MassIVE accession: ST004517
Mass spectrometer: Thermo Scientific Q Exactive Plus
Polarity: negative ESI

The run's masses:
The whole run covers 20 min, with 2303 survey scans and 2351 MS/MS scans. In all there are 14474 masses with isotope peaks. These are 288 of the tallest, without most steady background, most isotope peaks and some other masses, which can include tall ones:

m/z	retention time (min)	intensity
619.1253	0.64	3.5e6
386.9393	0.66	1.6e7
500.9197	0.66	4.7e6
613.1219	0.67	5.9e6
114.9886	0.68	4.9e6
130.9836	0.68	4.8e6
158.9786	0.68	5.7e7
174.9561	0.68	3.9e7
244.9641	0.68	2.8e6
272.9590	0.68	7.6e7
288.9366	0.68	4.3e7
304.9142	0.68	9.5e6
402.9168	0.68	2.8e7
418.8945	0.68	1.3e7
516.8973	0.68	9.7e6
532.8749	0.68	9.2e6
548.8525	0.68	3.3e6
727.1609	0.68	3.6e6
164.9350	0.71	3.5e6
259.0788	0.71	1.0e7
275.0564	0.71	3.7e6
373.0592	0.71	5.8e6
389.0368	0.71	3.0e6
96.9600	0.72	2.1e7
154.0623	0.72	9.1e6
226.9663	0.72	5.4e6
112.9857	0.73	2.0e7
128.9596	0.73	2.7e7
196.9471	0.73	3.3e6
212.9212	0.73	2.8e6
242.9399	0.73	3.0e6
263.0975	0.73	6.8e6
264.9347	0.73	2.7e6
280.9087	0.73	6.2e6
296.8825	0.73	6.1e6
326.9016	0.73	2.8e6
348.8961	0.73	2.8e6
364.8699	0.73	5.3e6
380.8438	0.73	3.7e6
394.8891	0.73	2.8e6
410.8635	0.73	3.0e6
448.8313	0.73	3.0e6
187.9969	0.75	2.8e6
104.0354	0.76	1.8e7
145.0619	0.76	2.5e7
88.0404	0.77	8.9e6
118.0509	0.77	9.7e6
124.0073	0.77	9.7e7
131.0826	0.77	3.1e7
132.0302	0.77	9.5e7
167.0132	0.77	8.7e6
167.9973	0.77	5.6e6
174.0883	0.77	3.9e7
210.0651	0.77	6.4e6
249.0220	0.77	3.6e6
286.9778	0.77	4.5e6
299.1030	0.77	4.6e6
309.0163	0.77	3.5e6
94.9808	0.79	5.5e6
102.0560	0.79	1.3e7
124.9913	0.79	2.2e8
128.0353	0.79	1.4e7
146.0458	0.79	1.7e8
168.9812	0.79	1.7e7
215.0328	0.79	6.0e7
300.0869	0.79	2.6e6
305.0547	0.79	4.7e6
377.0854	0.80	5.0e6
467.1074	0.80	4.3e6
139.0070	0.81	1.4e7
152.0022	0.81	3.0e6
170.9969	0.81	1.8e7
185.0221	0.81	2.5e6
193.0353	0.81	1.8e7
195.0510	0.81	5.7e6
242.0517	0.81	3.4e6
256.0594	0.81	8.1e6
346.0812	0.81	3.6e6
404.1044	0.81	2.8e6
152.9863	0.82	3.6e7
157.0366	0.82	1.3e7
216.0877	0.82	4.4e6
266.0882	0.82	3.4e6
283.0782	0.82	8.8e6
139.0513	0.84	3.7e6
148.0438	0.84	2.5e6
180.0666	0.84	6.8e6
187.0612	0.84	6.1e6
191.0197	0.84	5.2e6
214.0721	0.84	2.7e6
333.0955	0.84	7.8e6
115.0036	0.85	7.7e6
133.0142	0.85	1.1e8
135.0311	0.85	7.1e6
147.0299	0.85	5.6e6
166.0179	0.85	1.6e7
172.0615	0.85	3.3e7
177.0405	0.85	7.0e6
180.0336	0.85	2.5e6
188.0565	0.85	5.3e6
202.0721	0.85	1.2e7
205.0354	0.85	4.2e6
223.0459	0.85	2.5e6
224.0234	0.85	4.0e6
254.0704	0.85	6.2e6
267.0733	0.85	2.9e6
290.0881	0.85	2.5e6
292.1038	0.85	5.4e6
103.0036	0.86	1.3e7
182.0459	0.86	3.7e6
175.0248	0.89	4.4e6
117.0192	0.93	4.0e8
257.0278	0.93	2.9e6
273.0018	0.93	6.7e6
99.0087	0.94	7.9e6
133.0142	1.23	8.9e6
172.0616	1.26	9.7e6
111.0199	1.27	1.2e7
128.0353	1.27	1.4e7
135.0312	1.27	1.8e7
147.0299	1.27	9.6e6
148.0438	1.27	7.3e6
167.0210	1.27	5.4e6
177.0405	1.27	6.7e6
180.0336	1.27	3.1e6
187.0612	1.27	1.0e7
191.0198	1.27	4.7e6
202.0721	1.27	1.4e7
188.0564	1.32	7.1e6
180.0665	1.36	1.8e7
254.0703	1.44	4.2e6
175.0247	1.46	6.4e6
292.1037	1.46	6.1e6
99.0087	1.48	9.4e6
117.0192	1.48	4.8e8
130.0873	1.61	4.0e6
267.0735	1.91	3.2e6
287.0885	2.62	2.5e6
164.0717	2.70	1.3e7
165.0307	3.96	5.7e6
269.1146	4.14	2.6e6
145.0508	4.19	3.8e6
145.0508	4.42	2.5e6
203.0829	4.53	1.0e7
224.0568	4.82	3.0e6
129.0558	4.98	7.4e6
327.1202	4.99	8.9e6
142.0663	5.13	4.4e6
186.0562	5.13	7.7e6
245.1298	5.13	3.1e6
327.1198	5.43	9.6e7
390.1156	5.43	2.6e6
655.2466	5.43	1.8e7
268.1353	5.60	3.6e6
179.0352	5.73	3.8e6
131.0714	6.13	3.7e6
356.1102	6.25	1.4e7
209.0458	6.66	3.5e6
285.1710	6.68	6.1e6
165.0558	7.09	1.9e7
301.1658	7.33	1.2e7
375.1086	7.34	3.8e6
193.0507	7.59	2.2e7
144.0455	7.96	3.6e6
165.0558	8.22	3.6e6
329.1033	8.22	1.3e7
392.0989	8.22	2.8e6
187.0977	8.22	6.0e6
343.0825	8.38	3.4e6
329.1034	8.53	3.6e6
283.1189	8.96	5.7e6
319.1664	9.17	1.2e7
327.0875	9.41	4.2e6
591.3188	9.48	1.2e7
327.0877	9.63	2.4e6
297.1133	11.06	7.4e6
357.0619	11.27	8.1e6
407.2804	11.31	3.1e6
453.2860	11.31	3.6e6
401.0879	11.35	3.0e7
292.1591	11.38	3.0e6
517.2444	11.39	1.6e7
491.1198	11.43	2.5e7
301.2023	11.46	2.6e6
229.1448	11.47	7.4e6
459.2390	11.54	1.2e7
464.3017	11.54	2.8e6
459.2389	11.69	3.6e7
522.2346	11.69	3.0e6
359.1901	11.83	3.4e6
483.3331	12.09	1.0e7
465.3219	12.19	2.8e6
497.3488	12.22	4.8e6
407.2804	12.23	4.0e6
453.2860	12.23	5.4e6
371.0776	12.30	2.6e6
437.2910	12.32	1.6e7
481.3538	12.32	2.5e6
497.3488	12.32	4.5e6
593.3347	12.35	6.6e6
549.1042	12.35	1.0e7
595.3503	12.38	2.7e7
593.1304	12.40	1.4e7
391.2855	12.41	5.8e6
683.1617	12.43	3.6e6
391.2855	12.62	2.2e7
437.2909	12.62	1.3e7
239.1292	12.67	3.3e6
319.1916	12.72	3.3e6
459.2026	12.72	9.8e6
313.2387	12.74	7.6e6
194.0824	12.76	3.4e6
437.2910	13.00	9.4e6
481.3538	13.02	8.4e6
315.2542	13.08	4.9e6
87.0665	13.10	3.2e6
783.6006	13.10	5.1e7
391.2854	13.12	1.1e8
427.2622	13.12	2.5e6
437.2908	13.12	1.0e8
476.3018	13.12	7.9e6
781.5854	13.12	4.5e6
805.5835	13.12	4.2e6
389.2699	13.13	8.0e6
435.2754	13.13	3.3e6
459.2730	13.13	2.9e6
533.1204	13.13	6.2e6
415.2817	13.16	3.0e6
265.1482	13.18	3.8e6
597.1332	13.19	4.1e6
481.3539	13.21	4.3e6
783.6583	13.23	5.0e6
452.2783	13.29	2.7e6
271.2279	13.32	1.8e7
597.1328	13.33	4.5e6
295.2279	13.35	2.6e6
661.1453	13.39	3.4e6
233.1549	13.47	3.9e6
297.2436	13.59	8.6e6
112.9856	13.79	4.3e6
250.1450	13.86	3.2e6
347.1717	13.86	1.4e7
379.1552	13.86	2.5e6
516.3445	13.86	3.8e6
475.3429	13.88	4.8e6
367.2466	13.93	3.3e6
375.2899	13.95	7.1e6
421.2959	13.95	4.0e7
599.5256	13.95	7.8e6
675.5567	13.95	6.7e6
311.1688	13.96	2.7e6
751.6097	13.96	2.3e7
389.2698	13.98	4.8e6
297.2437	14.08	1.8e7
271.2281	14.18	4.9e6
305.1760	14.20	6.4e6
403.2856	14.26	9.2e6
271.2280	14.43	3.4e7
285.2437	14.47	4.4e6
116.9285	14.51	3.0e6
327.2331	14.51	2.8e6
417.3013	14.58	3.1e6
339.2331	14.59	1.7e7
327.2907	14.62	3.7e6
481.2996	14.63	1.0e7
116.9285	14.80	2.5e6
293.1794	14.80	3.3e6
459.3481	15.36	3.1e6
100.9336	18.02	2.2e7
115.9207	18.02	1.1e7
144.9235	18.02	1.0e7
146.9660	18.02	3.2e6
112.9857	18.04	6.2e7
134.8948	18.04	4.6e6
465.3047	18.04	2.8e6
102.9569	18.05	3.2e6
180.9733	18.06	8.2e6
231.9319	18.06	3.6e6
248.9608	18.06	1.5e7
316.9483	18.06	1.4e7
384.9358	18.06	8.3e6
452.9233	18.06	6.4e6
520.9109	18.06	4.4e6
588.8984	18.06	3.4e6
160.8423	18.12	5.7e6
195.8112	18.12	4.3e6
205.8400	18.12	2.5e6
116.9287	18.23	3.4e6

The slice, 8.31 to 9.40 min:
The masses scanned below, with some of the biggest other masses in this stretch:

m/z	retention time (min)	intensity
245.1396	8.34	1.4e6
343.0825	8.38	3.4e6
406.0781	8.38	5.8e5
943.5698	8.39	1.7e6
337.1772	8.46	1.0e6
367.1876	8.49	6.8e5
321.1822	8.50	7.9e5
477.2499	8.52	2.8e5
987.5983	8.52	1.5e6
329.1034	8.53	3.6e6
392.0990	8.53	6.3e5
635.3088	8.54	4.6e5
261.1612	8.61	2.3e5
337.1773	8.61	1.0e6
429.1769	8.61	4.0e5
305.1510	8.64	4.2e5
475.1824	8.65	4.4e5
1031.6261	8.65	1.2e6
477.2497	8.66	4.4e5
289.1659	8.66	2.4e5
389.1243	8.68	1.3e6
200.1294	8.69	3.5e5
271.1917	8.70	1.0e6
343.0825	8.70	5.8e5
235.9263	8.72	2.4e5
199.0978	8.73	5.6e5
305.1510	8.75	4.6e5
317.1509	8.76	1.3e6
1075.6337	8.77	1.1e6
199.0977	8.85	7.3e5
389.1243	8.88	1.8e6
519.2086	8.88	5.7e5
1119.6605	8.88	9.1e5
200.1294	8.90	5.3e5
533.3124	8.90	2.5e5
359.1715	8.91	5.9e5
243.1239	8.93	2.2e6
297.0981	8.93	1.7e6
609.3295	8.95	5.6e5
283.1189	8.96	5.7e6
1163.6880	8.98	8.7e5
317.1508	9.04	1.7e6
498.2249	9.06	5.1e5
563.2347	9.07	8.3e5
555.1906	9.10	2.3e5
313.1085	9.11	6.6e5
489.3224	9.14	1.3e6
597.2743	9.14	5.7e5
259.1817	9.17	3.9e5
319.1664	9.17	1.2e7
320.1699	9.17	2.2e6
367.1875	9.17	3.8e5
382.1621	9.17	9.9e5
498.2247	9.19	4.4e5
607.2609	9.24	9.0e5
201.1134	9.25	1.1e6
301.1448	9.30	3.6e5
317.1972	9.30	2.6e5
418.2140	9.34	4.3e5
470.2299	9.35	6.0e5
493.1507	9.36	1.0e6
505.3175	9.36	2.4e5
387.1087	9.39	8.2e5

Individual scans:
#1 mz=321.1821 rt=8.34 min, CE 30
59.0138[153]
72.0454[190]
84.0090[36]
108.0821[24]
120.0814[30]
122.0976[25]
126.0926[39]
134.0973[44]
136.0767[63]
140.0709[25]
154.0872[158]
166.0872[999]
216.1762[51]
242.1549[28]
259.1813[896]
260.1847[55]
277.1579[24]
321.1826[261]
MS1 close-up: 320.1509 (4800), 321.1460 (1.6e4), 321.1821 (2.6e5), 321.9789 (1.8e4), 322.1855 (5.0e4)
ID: Likely formula C17H26N2O4 ([M-H]-, ion C17H25N2O4-). (p = 0.86).
Peak formulas, by exact mass: 59.0138 C2H3O2-; 72.0454 C3H6NO-; 134.0973 C9H12N-; 136.0767 C8H10NO-; 154.0872 C8H12NO2-; 166.0872 C9H12NO2-; 216.1762 C15H22N-; 259.1813 C16H23N2O- (CH2O3 lost); 321.1826 C17H25N2O4- precursor

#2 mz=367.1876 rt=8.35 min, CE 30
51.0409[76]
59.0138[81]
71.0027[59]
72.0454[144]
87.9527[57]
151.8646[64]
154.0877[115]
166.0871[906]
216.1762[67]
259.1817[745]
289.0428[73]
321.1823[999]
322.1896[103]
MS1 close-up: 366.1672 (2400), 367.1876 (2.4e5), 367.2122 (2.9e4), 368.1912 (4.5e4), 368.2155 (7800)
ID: Elutes with scan 1, and together they fit one molecule, C17H26N2O4, as [M-H]- there and [M+HCOO]- here. The ion is then C18H27N2O6-.
Peak formulas, by exact mass: 59.0138 C2H3O2-; 72.0454 C3H6NO-; 154.0877 C8H12NO2-; 166.0871 C9H12NO2-; 216.1762 C15H22N-; 259.1817 C16H23N2O-; 321.1823 C17H25N2O4- (CH2O2 lost); 322.1896 C17H26N2O4-•

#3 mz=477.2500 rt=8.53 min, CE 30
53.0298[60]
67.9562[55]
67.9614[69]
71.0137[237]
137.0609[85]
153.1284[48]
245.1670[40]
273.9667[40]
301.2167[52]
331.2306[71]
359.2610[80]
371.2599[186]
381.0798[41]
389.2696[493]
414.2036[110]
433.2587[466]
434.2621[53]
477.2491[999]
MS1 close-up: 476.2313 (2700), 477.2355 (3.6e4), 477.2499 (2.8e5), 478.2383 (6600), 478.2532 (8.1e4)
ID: Likely formula C26H38O8 ([M-H]-, ion C26H37O8-). (p = 0.92).
Peak formulas, by exact mass: 71.0137 C3H3O2-; 137.0609 C8H9O2-; 153.1284 C10H17O-; 301.2167 C20H29O2-; 371.2599 C24H35O3-; 389.2696 C24H37O4- (C2O4 lost); 414.2036 C24H30O6-•; 433.2587 C25H37O6- (CO2 lost); 477.2491 C26H37O8- precursor

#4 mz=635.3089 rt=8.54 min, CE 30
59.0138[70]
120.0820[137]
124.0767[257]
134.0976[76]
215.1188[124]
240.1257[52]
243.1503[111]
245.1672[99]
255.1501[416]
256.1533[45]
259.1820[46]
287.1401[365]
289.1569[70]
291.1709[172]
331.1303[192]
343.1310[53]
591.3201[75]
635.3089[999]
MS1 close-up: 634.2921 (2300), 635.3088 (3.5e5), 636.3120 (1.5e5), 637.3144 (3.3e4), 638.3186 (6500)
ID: No annotation.

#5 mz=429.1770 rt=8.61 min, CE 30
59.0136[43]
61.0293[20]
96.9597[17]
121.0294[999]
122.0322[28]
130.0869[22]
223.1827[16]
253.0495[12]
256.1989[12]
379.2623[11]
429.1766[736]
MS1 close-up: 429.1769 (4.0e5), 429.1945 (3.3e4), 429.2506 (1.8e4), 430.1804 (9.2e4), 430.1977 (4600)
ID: Likely formula C20H30O10 ([M-H]-, ion C20H29O10-). (p = 0.97). Likely class: Benzene and substituted derivatives.
Ranked candidates for C20H30O10 [M-H]-: O=C(O)c1ccc(C(=O)OCCOCCOCCOCCOCCOCCO)cc1 (in silico) 0.15; O=C(O)c1cccc(C(=O)OCCOCCOCCOCCOCCOCCO)c1 (in silico) 0.03; something else 0.82
Peak formulas, by exact mass: 59.0136 C2H3O2-; 121.0294 C7H5O2-; 429.1766 C20H29O10- precursor

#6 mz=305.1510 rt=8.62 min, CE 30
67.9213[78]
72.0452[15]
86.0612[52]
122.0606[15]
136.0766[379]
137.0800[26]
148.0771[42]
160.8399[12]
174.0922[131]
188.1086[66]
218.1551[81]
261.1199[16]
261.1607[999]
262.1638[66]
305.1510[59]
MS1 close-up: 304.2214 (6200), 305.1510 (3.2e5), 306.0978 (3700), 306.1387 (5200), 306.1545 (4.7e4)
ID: Likely formula C16H22N2O4 ([M-H]-, ion C16H21N2O4-). (p = 0.91).
Peak formulas, by exact mass: 86.0612 C4H8NO-; 136.0766 C8H10NO-; 148.0771 C9H10NO-; 174.0922 C11H12NO-; 188.1086 C12H14NO-; 218.1551 C14H20NO- (C2HNO3 lost); 261.1607 C15H21N2O2- (CO2 lost); 305.1510 C16H21N2O4- precursor

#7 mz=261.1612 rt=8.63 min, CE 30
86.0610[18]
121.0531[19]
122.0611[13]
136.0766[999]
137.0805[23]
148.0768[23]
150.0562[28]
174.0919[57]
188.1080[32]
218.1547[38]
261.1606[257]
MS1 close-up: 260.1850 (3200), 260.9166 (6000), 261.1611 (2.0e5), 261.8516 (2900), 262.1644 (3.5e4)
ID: Best ion formula, uncertain: C15H21N2O2-. Another ion of the same compound would help confirm this. (p = 0.83).
Peak formulas, by exact mass: 136.0766 C8H10NO-; 174.0919 C11H12NO- (C4H9NO lost); 261.1606 C15H21N2O2- precursor

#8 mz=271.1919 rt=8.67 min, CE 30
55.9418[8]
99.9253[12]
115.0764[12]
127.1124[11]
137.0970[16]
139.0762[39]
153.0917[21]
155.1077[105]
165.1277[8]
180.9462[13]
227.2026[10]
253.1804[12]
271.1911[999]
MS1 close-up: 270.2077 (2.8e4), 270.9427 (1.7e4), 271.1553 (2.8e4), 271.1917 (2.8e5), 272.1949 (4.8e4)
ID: Likely formula C15H28O4 ([M-H]-, ion C15H27O4-). (p = 0.83).
Peak formulas, by exact mass: 115.0764 C6H11O2-; 127.1124 C8H15O-; 137.0970 C9H13O-; 139.0762 C8H11O2-; 153.0917 C9H13O2-; 155.1077 C9H15O2-; 165.1277 C11H17O-; 253.1804 C15H25O3- (H2O lost); 271.1911 C15H27O4- precursor

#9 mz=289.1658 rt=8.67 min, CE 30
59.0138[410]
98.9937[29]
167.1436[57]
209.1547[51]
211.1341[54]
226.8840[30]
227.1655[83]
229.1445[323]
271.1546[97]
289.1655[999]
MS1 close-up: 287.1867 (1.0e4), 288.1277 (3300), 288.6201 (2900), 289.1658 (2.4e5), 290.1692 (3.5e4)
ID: The ion is C14H25O6-. (p = 1.00).
Peak formulas, by exact mass: 59.0138 C2H3O2-; 167.1436 C11H19O-; 209.1547 C13H21O2- (CH4O4 lost); 211.1341 C12H19O3- (C2H6O3 lost); 227.1655 C13H23O3- (CH2O3 lost); 229.1445 C12H21O4- (C2H4O2 lost); 271.1546 C14H23O5- (H2O lost); 289.1655 C14H25O6- precursor

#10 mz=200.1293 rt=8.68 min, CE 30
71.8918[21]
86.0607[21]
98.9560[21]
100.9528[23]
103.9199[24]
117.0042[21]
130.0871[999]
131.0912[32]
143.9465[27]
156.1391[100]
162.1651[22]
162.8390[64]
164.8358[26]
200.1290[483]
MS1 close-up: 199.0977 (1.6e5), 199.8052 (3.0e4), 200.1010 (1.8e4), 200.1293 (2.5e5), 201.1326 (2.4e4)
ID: Likely formula C10H19NO3 ([M-H]-, ion C10H18NO3-). (p = 0.92). Likely class: Carboxylic acids and derivatives. This scan alone may not settle the call.
Ranked candidates for C10H19NO3 [M-H]-: C4:0 N-Acyl Leucine, CCCC(=O)NC(CC(C)C)C(=O)O 0.18; N-butyryl-isoleucine, CCCC(=O)NC(C(=O)O)C(C)CC 0.04; something else 0.78
Peak formulas, by exact mass: 130.0871 C6H12NO2- (C4H6O lost); 156.1391 C9H18NO- (CO2 lost); 200.1290 C10H18NO3- precursor

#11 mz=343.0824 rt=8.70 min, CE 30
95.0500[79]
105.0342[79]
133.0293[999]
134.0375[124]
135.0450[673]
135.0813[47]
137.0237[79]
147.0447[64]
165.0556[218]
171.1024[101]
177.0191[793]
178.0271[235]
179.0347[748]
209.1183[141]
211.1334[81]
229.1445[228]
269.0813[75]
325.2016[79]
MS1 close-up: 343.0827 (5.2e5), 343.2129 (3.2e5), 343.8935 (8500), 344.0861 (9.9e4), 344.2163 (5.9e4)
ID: Likely formula C18H16O7 ([M-H]-, ion C18H15O7-). (p = 0.99).
Ranked candidates for C18H16O7 [M-H]-: O=C(O)C=Cc1ccc2c(c1)OC(CO)C(c1ccc(O)c(O)c1)O2 0.11; Isoamericanoic acid A, O=C(O)C=Cc1ccc2c(c1)OC(c1ccc(O)c(O)c1)C(CO)O2 0.11; something else 0.78
Peak formulas, by exact mass: 95.0500 C6H7O-; 105.0342 C7H5O-; 133.0293 C8H5O2-; 134.0375 C8H6O2-•; 135.0450 C8H7O2-; 137.0237 C7H5O3-; 147.0447 C9H7O2-; 165.0556 C9H9O3-; 177.0191 C9H5O4-; 178.0271 C9H6O4-•; 179.0347 C9H7O4-; 269.0813 C16H13O4- (C2H2O3 lost)

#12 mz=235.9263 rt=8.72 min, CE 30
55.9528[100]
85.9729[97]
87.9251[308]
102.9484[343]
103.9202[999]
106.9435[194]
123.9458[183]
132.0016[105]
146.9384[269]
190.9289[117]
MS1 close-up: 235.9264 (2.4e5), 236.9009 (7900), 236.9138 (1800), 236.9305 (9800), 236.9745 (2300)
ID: Likely inorganic or metal-containing ion. (p = 0.80)

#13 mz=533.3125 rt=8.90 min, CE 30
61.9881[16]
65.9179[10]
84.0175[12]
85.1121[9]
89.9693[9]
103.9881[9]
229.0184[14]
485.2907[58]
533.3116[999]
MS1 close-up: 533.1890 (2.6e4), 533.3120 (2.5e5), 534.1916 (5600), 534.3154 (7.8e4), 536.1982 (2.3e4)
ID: Best ion formula, uncertain: C30H45O8-.

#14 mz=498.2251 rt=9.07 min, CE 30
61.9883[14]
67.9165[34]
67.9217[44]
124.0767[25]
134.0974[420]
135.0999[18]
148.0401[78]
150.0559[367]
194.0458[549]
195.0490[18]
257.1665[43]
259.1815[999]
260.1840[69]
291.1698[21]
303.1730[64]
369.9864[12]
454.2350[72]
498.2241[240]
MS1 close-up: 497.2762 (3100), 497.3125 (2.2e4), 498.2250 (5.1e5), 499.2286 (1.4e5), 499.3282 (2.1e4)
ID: Candidate ion formulas, none certain: C26H32N3O7- 0.63. The first would be C26H33N3O7 as [M-H]-. If C26H32N3O7-: peaks explained: 454.2350 C25H32N3O5-, 259.1815 C16H23N2O-, 257.1665 C16H21N2O-, 194.0458 C9H8NO4-, 150.0559 C8H8NO2-, 148.0401 C8H6NO2-, 134.0974 C9H12N-.

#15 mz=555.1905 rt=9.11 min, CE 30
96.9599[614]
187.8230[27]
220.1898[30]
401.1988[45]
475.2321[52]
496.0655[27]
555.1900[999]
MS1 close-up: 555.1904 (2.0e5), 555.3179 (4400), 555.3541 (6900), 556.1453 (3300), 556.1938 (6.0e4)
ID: Best ion formula, uncertain: C26H35O11S-. (p = 0.81).
Peak formulas, by exact mass: 96.9599 HO4S-; 475.2321 C26H35O8- (SO3 lost); 555.1900 C26H35O11S- precursor

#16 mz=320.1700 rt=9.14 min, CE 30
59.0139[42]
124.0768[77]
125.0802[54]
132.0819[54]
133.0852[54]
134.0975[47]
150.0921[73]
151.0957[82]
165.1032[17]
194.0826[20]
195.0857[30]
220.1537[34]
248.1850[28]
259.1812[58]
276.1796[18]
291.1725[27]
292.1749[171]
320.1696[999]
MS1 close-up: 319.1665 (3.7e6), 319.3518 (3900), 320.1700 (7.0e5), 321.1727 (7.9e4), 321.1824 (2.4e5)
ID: The ion is C17H23N2O4-. What was isolated is the M+1 isotope of that ion.

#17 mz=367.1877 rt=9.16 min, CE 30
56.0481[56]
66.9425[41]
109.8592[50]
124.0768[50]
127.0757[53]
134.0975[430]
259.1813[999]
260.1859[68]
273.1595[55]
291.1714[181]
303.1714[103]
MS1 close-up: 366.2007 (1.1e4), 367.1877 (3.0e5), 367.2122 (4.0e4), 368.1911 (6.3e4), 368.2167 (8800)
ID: Level 4: C18H27N2O6-.
Peak formulas, by exact mass: 124.0768 C7H10NO-; 127.0757 C7H11O2-; 134.0975 C9H12N-; 259.1813 C16H23N2O-; 291.1714 C16H23N2O3- (C2H4O3 lost); 303.1714 C17H23N2O3- (CH2O2 + H2O lost)

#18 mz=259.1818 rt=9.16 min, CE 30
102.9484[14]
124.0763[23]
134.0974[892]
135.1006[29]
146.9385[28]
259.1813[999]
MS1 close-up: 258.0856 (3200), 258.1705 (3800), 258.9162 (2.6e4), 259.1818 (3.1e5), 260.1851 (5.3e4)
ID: Elutes with scan 17, whose fragments include this mass, so it may be a piece formed before the scan. From this scan alone: The ion is C16H23N2O-. (p = 1.00).
Peak formulas, by exact mass: 134.0974 C9H12N-; 259.1813 C16H23N2O- precursor

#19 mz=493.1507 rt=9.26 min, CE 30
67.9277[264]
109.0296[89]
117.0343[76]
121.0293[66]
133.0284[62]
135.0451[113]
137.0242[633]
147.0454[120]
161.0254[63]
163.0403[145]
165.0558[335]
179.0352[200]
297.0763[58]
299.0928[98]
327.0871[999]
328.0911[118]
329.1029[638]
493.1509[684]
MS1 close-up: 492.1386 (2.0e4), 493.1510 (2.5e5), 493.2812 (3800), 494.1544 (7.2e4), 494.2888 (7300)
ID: The ion is C27H25O9-. (p = 1.00).
Peak formulas, by exact mass: 109.0296 C6H5O2-; 117.0343 C8H5O-; 121.0293 C7H5O2-; 133.0284 C8H5O2-; 135.0451 C8H7O2-; 137.0242 C7H5O3-; 147.0454 C9H7O2-; 163.0403 C9H7O3-; 165.0558 C9H9O3-; 179.0352 C9H7O4-; 297.0763 C17H13O5-; 299.0928 C17H15O5-; 327.0871 C18H15O6-; 329.1029 C18H17O6-; 493.1509 C27H25O9- precursor

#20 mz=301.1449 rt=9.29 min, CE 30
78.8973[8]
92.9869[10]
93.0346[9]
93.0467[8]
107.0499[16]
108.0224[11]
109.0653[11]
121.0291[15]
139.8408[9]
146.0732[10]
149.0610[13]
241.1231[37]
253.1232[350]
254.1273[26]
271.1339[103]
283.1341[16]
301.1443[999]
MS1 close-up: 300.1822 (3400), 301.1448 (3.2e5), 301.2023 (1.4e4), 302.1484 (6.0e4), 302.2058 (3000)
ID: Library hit: Enterodiol; C18H22O4; [M-H]-; c1ccc(O)cc1CC(CO)C(CO)Cc1cccc(O)c1. Belongs to Lignans, neolignans and related compounds / Dibenzylbutane lignans.
Peak formulas, by exact mass: 107.0499 C7H7O-; 109.0653 C7H9O-; 121.0291 C7H5O2-; 149.0610 C9H9O2-; 241.1231 C16H17O2- (C2H4O2 lost); 253.1232 C17H17O2- (CH4O2 lost); 271.1339 C17H19O3- (CH2O lost); 283.1341 C18H19O3- (H2O lost); 301.1443 C18H21O4- precursor

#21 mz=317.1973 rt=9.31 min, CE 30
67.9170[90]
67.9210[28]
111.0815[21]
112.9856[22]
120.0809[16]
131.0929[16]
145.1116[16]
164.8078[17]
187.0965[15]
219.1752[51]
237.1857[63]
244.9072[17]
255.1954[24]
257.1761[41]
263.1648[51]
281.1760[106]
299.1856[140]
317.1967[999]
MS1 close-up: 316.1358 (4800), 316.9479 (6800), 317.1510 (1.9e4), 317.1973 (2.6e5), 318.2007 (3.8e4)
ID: The ion is C16H29O6-. (p = 1.00). Likely class: Fatty Acyls.
Peak formulas, by exact mass: 111.0815 C7H11O-; 187.0965 C9H15O4-; 219.1752 C15H23O-; 237.1857 C15H25O2- (CH4O4 lost); 255.1954 C15H27O3- (CH2O3 lost); 257.1761 C14H25O4- (C2H4O2 lost); 263.1648 C16H23O3- (3 H2O lost); 281.1760 C16H25O4- (2 H2O lost); 299.1856 C16H27O5- (H2O lost); 317.1967 C16H29O6- precursor

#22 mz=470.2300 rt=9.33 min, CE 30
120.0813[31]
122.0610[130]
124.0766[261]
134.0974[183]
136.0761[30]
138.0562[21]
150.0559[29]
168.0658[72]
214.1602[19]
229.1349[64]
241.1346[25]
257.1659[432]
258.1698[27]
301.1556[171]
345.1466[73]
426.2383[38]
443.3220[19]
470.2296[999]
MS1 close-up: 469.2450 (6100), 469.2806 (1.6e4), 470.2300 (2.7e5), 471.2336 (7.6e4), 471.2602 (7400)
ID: Likely formula C25H33N3O6 ([M-H]-, ion C25H32N3O6-). (p = 0.84).
Peak formulas, by exact mass: 120.0813 C8H10N-; 122.0610 C7H8NO-; 124.0766 C7H10NO-; 134.0974 C9H12N-; 136.0761 C8H10NO-; 138.0562 C7H8NO2-; 150.0559 C8H8NO2-; 168.0658 C8H10NO3-; 214.1602 C15H20N-; 229.1349 C14H17N2O-; 241.1346 C15H17N2O-; 257.1659 C16H21N2O-; 301.1556 C17H21N2O3-; 426.2383 C24H32N3O4- (CO2 lost); 470.2296 C25H32N3O6- precursor

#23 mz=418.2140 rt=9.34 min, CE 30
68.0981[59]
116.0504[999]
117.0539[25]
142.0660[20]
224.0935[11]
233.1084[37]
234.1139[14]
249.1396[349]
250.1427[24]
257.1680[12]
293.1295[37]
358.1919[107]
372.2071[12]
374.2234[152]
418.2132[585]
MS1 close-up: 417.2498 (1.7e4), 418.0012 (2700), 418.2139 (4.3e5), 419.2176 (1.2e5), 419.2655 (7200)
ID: The ion is C25H28N3O3-. (p = 0.96).
Peak formulas, by exact mass: 116.0504 C8H6N-; 249.1396 C17H17N2-; 358.1919 C23H24N3O- (C2H4O2 lost); 374.2234 C24H28N3O- (CO2 lost); 418.2132 C25H28N3O3- precursor

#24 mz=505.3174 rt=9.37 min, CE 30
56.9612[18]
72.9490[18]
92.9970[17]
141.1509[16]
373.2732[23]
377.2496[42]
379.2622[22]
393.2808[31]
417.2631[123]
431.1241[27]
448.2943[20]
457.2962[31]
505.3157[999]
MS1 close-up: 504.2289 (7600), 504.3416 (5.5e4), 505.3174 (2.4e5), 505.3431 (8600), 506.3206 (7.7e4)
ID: Best ion formula, uncertain: C29H45O7-. (p = 0.87).
Peak formulas, by exact mass: 373.2732 C24H37O3-; 393.2808 C27H37O2-; 417.2631 C25H37O5- (C4H8O2 lost); 457.2962 C28H41O5- (CH4O2 lost); 505.3157 C29H45O7- precursor

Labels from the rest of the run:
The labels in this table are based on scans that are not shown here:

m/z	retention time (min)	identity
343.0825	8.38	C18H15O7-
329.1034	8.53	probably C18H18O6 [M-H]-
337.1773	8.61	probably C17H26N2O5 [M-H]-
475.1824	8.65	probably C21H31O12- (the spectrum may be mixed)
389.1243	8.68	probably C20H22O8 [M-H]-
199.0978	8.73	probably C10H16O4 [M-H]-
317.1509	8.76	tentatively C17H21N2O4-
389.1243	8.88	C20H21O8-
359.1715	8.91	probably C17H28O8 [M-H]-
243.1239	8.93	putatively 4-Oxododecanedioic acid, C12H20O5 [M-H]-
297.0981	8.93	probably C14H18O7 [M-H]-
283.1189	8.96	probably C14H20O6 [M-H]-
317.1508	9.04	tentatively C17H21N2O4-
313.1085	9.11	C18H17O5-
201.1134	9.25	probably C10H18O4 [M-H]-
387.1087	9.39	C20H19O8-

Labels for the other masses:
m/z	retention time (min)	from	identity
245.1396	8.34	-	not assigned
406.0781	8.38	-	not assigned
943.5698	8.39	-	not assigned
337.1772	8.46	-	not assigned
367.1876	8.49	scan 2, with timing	probably [M+HCOO]- of the molecule that gives 321.1822 (C17H26N2O4)
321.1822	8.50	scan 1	probably C17H26N2O4 [M-H]-
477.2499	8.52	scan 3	probably C26H38O8 [M-H]-
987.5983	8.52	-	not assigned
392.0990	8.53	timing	probably [M+NO3]- of the molecule that gives 329.1034 (C18H18O6)
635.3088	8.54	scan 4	not assigned
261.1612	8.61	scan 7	tentatively C15H21N2O2-
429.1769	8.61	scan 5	probably C20H30O10 [M-H]-
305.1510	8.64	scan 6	probably C16H22N2O4 [M-H]-
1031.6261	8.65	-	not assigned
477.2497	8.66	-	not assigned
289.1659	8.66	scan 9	C14H25O6-
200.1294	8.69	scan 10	probably C10H19NO3 [M-H]-
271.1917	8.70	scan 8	probably C15H28O4 [M-H]-
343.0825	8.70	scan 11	probably C18H16O7 [M-H]-
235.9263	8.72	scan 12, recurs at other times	probably an inorganic or metal-containing ion (perhaps background, or a peak's tail)
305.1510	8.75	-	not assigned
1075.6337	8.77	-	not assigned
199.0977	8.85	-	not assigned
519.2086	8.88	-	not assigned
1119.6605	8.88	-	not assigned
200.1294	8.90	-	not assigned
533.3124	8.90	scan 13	tentatively C30H45O8-
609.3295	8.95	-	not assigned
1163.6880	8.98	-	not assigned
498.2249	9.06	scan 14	not assigned
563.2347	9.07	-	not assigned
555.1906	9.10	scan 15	tentatively C26H35O11S-
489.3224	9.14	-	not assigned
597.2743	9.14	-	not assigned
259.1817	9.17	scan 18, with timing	C16H23N2O-, probably an in-source fragment of the molecule that gives 367.1875 (C18H27N2O6-)
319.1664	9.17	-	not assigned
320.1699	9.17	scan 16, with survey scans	probably an isotope peak of 319.1664
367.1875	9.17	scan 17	C18H27N2O6-
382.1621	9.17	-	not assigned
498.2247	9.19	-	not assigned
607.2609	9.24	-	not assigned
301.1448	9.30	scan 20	putatively Enterodiol, C18H22O4 [M-H]-
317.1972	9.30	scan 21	C16H29O6-
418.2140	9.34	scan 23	C25H28N3O3-
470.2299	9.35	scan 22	probably C25H33N3O6 [M-H]-
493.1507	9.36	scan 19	C27H25O9-
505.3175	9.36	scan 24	tentatively C29H45O7-

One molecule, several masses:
- At 8.50 min, 2 masses probably come from one molecule, C17H26N2O4: 321.1822 [M-H]- and 367.1876 [M+HCOO]-.
- At 8.53 min, 2 masses probably come from one molecule, C18H18O6: 329.1034 [M-H]- and 392.0990 [M+NO3]-.